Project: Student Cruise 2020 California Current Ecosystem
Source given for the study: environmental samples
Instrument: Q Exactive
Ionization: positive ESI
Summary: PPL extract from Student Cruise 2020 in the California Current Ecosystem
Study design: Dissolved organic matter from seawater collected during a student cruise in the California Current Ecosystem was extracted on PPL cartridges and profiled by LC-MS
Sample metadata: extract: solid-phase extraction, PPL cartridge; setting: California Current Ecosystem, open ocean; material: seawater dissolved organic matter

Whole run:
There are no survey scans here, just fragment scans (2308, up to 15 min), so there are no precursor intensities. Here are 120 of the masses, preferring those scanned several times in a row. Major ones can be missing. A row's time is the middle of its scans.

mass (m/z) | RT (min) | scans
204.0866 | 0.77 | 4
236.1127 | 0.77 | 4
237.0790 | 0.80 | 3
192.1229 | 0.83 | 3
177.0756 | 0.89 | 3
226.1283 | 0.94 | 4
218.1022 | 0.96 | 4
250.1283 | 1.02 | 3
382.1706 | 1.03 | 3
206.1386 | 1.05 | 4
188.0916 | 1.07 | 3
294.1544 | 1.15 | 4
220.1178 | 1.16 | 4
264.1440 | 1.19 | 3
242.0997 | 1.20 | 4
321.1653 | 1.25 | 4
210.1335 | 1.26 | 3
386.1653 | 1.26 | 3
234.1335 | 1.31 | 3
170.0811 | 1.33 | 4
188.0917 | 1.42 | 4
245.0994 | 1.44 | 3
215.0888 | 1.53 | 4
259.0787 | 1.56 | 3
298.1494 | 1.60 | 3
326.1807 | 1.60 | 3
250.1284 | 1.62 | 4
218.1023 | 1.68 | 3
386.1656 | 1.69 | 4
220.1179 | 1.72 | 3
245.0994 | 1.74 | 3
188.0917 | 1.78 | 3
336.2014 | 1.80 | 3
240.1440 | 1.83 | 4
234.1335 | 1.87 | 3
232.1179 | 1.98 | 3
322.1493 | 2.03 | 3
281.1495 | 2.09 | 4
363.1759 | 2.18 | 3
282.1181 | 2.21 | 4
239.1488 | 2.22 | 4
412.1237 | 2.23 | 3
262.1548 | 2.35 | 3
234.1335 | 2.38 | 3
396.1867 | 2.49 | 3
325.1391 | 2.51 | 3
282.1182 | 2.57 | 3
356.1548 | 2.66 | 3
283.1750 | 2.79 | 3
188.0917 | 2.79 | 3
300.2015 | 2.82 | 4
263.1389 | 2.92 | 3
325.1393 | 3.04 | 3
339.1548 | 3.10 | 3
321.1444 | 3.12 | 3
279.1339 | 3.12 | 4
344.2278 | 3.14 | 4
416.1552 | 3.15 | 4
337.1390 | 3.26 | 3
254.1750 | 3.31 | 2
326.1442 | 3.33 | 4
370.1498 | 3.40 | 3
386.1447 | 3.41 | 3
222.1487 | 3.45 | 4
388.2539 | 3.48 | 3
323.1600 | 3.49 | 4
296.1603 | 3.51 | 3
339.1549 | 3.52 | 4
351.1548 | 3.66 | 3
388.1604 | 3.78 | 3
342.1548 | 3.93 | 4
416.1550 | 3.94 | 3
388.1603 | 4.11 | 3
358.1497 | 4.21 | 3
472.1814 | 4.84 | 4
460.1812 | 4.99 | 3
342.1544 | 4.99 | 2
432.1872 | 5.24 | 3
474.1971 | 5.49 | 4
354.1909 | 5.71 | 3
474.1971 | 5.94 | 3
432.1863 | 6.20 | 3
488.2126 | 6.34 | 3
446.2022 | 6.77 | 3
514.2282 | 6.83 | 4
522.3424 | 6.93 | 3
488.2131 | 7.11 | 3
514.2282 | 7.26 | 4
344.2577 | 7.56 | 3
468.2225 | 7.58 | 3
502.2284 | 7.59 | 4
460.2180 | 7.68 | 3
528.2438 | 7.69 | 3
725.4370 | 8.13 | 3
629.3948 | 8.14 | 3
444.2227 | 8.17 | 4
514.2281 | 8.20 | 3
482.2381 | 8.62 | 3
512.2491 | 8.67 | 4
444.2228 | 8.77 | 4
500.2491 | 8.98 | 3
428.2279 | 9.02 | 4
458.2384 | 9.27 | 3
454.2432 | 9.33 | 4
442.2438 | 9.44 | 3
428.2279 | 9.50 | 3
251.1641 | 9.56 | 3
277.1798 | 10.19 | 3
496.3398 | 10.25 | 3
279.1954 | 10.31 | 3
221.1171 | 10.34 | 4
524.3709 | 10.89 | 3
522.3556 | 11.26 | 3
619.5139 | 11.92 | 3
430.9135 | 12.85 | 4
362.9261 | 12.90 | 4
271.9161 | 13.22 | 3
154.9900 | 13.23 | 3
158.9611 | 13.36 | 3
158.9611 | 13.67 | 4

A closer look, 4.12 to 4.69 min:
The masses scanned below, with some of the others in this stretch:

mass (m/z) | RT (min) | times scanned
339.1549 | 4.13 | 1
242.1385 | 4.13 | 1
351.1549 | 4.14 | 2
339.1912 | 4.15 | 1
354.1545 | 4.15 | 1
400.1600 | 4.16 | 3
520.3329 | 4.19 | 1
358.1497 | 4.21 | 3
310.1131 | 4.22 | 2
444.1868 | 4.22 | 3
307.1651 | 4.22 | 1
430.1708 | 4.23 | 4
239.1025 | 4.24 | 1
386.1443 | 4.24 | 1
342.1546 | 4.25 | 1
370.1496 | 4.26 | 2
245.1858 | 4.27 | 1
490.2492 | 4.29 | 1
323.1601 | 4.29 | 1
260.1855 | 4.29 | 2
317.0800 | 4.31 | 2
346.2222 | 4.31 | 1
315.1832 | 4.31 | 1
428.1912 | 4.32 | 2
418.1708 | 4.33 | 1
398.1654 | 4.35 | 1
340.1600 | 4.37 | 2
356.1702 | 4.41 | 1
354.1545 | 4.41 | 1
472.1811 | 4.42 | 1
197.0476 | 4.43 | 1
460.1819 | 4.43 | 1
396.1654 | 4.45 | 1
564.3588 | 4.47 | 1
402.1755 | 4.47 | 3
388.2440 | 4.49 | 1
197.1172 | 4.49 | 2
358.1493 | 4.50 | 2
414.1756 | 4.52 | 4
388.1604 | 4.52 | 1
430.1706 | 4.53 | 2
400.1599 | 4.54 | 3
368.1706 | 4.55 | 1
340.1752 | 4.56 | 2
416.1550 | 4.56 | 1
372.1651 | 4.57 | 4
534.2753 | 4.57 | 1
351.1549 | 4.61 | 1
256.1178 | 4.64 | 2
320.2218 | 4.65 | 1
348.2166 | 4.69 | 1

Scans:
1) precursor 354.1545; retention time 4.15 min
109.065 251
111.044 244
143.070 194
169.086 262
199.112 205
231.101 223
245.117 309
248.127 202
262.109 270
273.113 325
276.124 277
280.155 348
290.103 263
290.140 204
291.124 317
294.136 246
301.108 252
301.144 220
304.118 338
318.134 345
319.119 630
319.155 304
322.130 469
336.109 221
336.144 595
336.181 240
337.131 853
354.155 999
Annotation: Fragment formulas: 336.144 C17H22NO6+, 322.130 C16H20NO6+, 319.119 C17H19O6+. The ion is C17H24NO7+. Estimated probability 0.91.

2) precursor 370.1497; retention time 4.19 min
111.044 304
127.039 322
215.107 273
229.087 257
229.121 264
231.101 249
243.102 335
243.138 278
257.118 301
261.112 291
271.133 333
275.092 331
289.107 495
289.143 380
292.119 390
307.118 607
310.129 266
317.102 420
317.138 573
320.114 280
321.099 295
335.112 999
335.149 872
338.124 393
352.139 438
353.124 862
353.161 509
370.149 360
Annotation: Fragment formulas: 353.124 C17H21O8+, 307.118 C16H19O6+, 289.107 C16H17O5+. The ion is C17H24NO8+. Estimated probability 0.99.

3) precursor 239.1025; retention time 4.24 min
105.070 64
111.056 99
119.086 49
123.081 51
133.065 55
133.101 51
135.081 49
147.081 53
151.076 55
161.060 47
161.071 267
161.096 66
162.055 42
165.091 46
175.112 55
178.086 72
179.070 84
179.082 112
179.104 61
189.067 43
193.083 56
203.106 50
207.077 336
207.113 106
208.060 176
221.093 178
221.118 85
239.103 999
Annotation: Assigned ions: 207.077 C10H11N2O3+, 161.071 C9H9N2O+. Likely formula C11H14N2O4 ([M+H]+, ion C11H15N2O4+). Estimated probability 0.84.

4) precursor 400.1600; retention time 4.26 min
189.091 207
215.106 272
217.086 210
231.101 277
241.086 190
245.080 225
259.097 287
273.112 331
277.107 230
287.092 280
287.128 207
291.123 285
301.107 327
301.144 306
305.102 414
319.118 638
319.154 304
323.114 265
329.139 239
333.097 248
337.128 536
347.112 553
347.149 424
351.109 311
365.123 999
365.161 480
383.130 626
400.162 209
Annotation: Fragments: 337.128 C17H21O7+, 319.118 C17H19O6+, 305.102 C16H17O6+. Likely formula C18H22O9 ([M+NH4]+, ion C18H26NO9+). Estimated probability 0.98.

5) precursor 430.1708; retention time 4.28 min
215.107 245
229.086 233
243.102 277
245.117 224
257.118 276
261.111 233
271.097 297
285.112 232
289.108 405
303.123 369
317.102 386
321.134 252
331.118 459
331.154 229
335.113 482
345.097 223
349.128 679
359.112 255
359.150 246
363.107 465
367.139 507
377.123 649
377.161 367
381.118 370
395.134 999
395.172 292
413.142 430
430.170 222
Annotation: Likely formula C19H24O10 ([M+NH4]+, ion C19H28NO10+). Estimated probability 0.98.

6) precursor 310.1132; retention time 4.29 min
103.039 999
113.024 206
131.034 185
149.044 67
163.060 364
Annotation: Assigned ions: 163.060 C6H11O5+, 113.024 C5H5O3+, 103.039 C4H7O3+. Likely formula C11H16O9 ([M+NH4]+, ion C11H20NO9+). Estimated probability 0.88.

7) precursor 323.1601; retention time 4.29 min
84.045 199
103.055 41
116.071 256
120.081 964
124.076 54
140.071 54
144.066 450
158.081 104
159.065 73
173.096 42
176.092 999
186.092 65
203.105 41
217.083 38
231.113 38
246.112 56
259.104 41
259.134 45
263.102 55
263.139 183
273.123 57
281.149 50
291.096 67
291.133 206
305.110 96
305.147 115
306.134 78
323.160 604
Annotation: Fragment formulas: 176.092 C7H14NO4+, 144.066 C6H10NO3+, 120.081 C8H10N+. [M+H]+ of C16H22N2O5; probably COC(=O)CCC(NC(=O)C(N)Cc1ccccc1)C(=O)OC or a near isomer. Estimated probability 0.71. Class: Carboxylic acids and derivatives.

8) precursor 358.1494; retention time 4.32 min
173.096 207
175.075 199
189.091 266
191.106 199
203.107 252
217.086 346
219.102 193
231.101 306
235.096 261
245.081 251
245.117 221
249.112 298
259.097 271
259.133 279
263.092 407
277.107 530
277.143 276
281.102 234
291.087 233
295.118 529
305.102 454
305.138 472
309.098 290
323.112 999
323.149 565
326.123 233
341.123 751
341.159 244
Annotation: Fragments: 341.123 C16H21O8+, 305.102 C16H17O6+, 295.118 C15H19O6+, 277.107 C15H17O5+, 263.092 C14H15O5+, 217.086 C13H13O3+. Likely formula C16H20O8 ([M+NH4]+, ion C16H24NO8+). Estimated probability 0.99.

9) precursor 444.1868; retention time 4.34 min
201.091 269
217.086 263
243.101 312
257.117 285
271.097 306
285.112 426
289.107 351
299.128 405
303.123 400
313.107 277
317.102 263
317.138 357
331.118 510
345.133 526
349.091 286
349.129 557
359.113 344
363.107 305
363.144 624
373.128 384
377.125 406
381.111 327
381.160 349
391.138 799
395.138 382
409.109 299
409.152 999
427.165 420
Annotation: Peaks explained: 377.125 C19H21O8+, 363.144 C19H23O7+, 349.129 C18H21O7+, 331.118 C18H19O6+, 299.128 C18H19O4+, 285.112 C17H17O4+. Likely formula C20H26O10 ([M+NH4]+, ion C20H30NO10+).

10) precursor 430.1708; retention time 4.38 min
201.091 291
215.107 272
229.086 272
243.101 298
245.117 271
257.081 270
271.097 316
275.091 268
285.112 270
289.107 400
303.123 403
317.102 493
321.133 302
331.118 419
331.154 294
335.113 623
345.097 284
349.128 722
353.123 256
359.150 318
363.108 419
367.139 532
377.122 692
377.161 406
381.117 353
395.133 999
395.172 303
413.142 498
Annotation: Likely formula C19H24O10 ([M+NH4]+, ion C19H28NO10+).

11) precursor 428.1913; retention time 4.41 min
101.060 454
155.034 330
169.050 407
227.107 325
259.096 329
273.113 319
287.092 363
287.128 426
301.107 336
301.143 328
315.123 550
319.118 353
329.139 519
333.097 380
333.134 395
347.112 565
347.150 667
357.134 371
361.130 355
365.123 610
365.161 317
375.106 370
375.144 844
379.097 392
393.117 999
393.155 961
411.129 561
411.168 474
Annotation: Likely formula C20H26O9 ([M+NH4]+, ion C20H30NO9+). Estimated probability 0.97.

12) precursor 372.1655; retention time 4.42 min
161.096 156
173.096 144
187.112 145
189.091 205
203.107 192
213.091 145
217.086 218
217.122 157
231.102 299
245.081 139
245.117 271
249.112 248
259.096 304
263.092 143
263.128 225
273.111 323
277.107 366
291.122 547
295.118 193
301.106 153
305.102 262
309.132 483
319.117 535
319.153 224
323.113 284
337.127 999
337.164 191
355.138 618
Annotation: The ion is C17H26NO8+. A better scan would help confirm this.

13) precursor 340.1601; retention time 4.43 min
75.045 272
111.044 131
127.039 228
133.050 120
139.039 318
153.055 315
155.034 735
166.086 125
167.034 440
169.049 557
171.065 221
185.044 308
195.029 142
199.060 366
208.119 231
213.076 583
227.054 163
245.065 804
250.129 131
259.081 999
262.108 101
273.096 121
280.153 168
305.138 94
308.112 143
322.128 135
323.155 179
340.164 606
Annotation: Precursor loses C5H8O4 to 208.119. Small ions: 139.039 C7H7O3+, 133.050 C5H9O4+, 127.039 C6H7O3+, 111.044 C6H7O2+, 75.045 C3H7O2+.

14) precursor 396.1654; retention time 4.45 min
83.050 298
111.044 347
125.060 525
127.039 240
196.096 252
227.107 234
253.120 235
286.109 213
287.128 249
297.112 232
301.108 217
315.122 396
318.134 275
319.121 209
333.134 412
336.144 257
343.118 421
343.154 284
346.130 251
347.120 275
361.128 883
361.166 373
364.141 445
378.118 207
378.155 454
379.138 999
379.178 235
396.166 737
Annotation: Fragment formulas: 378.155 C19H24NO7+, 361.128 C19H21O7+, 125.060 C7H9O2+. The ion is C19H26NO8+. Estimated probability 1.00.

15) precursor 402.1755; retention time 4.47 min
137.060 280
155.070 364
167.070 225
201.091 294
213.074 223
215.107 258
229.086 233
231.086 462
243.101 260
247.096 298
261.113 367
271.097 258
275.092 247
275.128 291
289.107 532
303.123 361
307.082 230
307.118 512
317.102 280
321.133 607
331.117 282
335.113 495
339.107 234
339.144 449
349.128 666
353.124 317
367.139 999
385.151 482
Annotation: Fragments: 349.128 C18H21O7+, 321.133 C17H21O6+, 307.118 C16H19O6+, 289.107 C16H17O5+. Likely formula C18H24O9 ([M+NH4]+, ion C18H28NO9+). Estimated probability 0.97.

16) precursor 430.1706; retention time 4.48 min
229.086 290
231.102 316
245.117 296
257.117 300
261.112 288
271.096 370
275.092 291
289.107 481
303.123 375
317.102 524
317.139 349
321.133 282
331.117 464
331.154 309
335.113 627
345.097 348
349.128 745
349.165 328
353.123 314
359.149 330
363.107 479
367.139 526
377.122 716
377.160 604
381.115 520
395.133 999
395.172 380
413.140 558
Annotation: Assigned product ions: 303.123 C17H19O5+, 289.107 C16H17O5+. Likely formula C19H24O10 ([M+NH4]+, ion C19H28NO10+).

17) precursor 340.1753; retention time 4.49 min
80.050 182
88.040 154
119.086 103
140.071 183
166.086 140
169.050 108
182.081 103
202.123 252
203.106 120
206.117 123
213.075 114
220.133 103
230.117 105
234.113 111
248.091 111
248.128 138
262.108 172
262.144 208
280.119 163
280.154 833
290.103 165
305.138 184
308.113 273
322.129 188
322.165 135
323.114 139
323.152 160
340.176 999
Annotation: Fragments: 305.138 C17H21O5+, 280.154 C15H22NO4+, 262.144 C15H20NO3+, 202.123 C13H16NO+. Likely formula C17H25NO6 ([M+H]+, ion C17H26NO6+). Estimated probability 0.86.

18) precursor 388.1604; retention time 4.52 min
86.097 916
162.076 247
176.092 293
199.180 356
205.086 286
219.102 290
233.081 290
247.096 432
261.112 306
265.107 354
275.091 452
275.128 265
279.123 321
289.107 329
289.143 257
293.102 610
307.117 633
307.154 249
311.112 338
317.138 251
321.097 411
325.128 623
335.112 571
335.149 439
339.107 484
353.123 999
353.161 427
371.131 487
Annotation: Assigned ions: 339.107 C16H19O8+, 293.102 C15H17O6+. The ion is C17H26NO9+.

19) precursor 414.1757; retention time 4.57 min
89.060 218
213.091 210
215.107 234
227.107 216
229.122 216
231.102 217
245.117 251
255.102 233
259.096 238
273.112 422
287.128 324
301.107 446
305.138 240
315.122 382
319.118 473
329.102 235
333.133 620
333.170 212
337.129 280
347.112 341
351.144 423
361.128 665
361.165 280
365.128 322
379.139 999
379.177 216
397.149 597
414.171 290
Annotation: Peaks explained: 319.118 C17H19O6+, 273.112 C16H17O4+. Likely formula C19H24O9 ([M+NH4]+, ion C19H28NO9+).

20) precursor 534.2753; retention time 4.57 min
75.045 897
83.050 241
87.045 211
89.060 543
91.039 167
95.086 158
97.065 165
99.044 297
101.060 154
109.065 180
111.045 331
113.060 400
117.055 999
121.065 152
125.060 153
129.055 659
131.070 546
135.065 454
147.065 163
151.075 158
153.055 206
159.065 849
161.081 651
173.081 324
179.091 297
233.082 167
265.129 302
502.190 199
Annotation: Tentative formulas, best first: C21H44NO14+ 0.59. Small ions: 159.065 C7H11O4+, 131.070 C6H11O3+, 129.055 C6H9O3+, 117.055 C5H9O3+, 75.045 C3H7O2+.

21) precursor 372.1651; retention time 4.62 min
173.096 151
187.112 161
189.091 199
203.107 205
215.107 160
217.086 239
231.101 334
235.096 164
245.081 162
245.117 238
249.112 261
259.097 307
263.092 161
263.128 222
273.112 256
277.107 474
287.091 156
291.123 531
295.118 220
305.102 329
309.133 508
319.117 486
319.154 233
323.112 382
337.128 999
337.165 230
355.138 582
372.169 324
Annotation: Fragment formulas: 309.133 C16H21O6+, 291.123 C16H19O5+, 277.107 C15H17O5+. Likely formula C17H22O8 ([M+NH4]+, ion C17H26NO8+). Estimated probability 0.97.

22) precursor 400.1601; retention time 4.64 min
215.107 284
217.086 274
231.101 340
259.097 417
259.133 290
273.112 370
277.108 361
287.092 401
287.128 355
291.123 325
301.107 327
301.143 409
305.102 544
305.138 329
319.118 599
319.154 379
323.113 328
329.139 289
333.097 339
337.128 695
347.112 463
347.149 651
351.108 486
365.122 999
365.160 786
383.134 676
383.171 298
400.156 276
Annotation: Assigned ions: 383.134 C18H23O9+, 351.108 C17H19O8+, 305.102 C16H17O6+, 287.092 C16H15O5+, 273.112 C16H17O4+, 259.097 C15H15O4+. Likely formula C18H22O9 ([M+NH4]+, ion C18H26NO9+). Estimated probability 0.99.

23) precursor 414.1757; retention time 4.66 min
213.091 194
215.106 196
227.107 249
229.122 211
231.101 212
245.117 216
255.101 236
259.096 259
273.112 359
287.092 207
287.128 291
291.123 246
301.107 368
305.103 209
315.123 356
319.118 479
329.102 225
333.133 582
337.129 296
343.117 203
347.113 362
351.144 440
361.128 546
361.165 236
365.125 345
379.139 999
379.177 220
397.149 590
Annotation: Fragments: 365.125 C18H21O8+, 347.113 C18H19O7+, 337.129 C17H21O7+, 319.118 C17H19O6+, 301.107 C17H17O5+, 273.112 C16H17O4+. Likely formula C19H24O9 ([M+NH4]+, ion C19H28NO9+). Estimated probability 0.96.

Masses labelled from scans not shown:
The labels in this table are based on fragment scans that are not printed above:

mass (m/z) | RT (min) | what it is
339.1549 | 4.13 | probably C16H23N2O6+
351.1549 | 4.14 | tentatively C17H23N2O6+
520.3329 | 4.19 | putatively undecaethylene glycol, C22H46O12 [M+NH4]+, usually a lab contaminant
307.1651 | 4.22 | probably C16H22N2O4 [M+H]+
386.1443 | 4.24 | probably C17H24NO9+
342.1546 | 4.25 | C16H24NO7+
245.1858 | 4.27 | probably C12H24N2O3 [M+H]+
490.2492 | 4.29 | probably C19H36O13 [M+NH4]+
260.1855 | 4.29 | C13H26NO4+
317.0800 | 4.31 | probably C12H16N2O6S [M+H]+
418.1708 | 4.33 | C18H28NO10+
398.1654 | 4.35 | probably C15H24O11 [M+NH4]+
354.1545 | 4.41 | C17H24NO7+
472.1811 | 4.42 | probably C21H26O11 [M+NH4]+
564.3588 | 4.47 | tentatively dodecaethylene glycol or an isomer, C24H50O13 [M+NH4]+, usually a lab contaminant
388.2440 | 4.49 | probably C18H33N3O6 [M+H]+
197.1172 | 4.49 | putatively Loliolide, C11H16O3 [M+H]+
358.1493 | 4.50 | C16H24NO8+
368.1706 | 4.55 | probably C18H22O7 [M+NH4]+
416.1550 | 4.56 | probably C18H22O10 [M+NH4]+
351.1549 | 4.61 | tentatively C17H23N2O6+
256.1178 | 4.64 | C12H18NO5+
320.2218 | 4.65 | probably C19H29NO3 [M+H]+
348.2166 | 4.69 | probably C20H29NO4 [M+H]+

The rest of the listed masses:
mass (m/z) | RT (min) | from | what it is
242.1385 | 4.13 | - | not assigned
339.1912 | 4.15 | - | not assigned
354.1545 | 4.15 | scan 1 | C17H24NO7+
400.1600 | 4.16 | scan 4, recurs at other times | probably C18H22O9 [M+NH4]+ (perhaps background, or a peak's tail)
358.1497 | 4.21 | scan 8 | probably C16H20O8 [M+NH4]+
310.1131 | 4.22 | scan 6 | probably C11H16O9 [M+NH4]+
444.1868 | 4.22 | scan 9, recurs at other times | probably C20H26O10 [M+NH4]+ (perhaps background, or a peak's tail)
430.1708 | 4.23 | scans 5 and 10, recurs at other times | probably C19H24O10 [M+NH4]+ (perhaps background, or a peak's tail)
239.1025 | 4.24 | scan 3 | probably C11H14N2O4 [M+H]+
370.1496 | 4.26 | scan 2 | C17H24NO8+
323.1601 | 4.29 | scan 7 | likely COC(=O)CCC(NC(=O)C(N)Cc1ccccc1)C(=O)OC or an isomer, C16H22N2O5 [M+H]+
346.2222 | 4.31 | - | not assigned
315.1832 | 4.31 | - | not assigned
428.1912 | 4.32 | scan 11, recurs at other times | probably C20H26O9 [M+NH4]+ (perhaps background, or a peak's tail)
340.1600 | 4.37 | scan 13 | not assigned
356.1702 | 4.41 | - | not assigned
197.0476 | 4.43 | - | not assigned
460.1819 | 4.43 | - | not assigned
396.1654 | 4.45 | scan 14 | C19H26NO8+
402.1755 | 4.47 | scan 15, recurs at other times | probably C18H24O9 [M+NH4]+ (perhaps background, or a peak's tail)
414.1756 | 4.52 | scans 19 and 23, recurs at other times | probably C19H24O9 [M+NH4]+ (perhaps background, or a peak's tail)
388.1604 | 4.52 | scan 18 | probably C17H26NO9+
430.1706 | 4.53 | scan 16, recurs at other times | probably C19H24O10 [M+NH4]+ (perhaps background, or a peak's tail)
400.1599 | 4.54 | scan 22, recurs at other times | probably C18H22O9 [M+NH4]+ (perhaps background, or a peak's tail)
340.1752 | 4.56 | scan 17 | probably C17H25NO6 [M+H]+
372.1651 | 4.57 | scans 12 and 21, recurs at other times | probably C17H22O8 [M+NH4]+ (perhaps background, or a peak's tail)
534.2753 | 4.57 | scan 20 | not assigned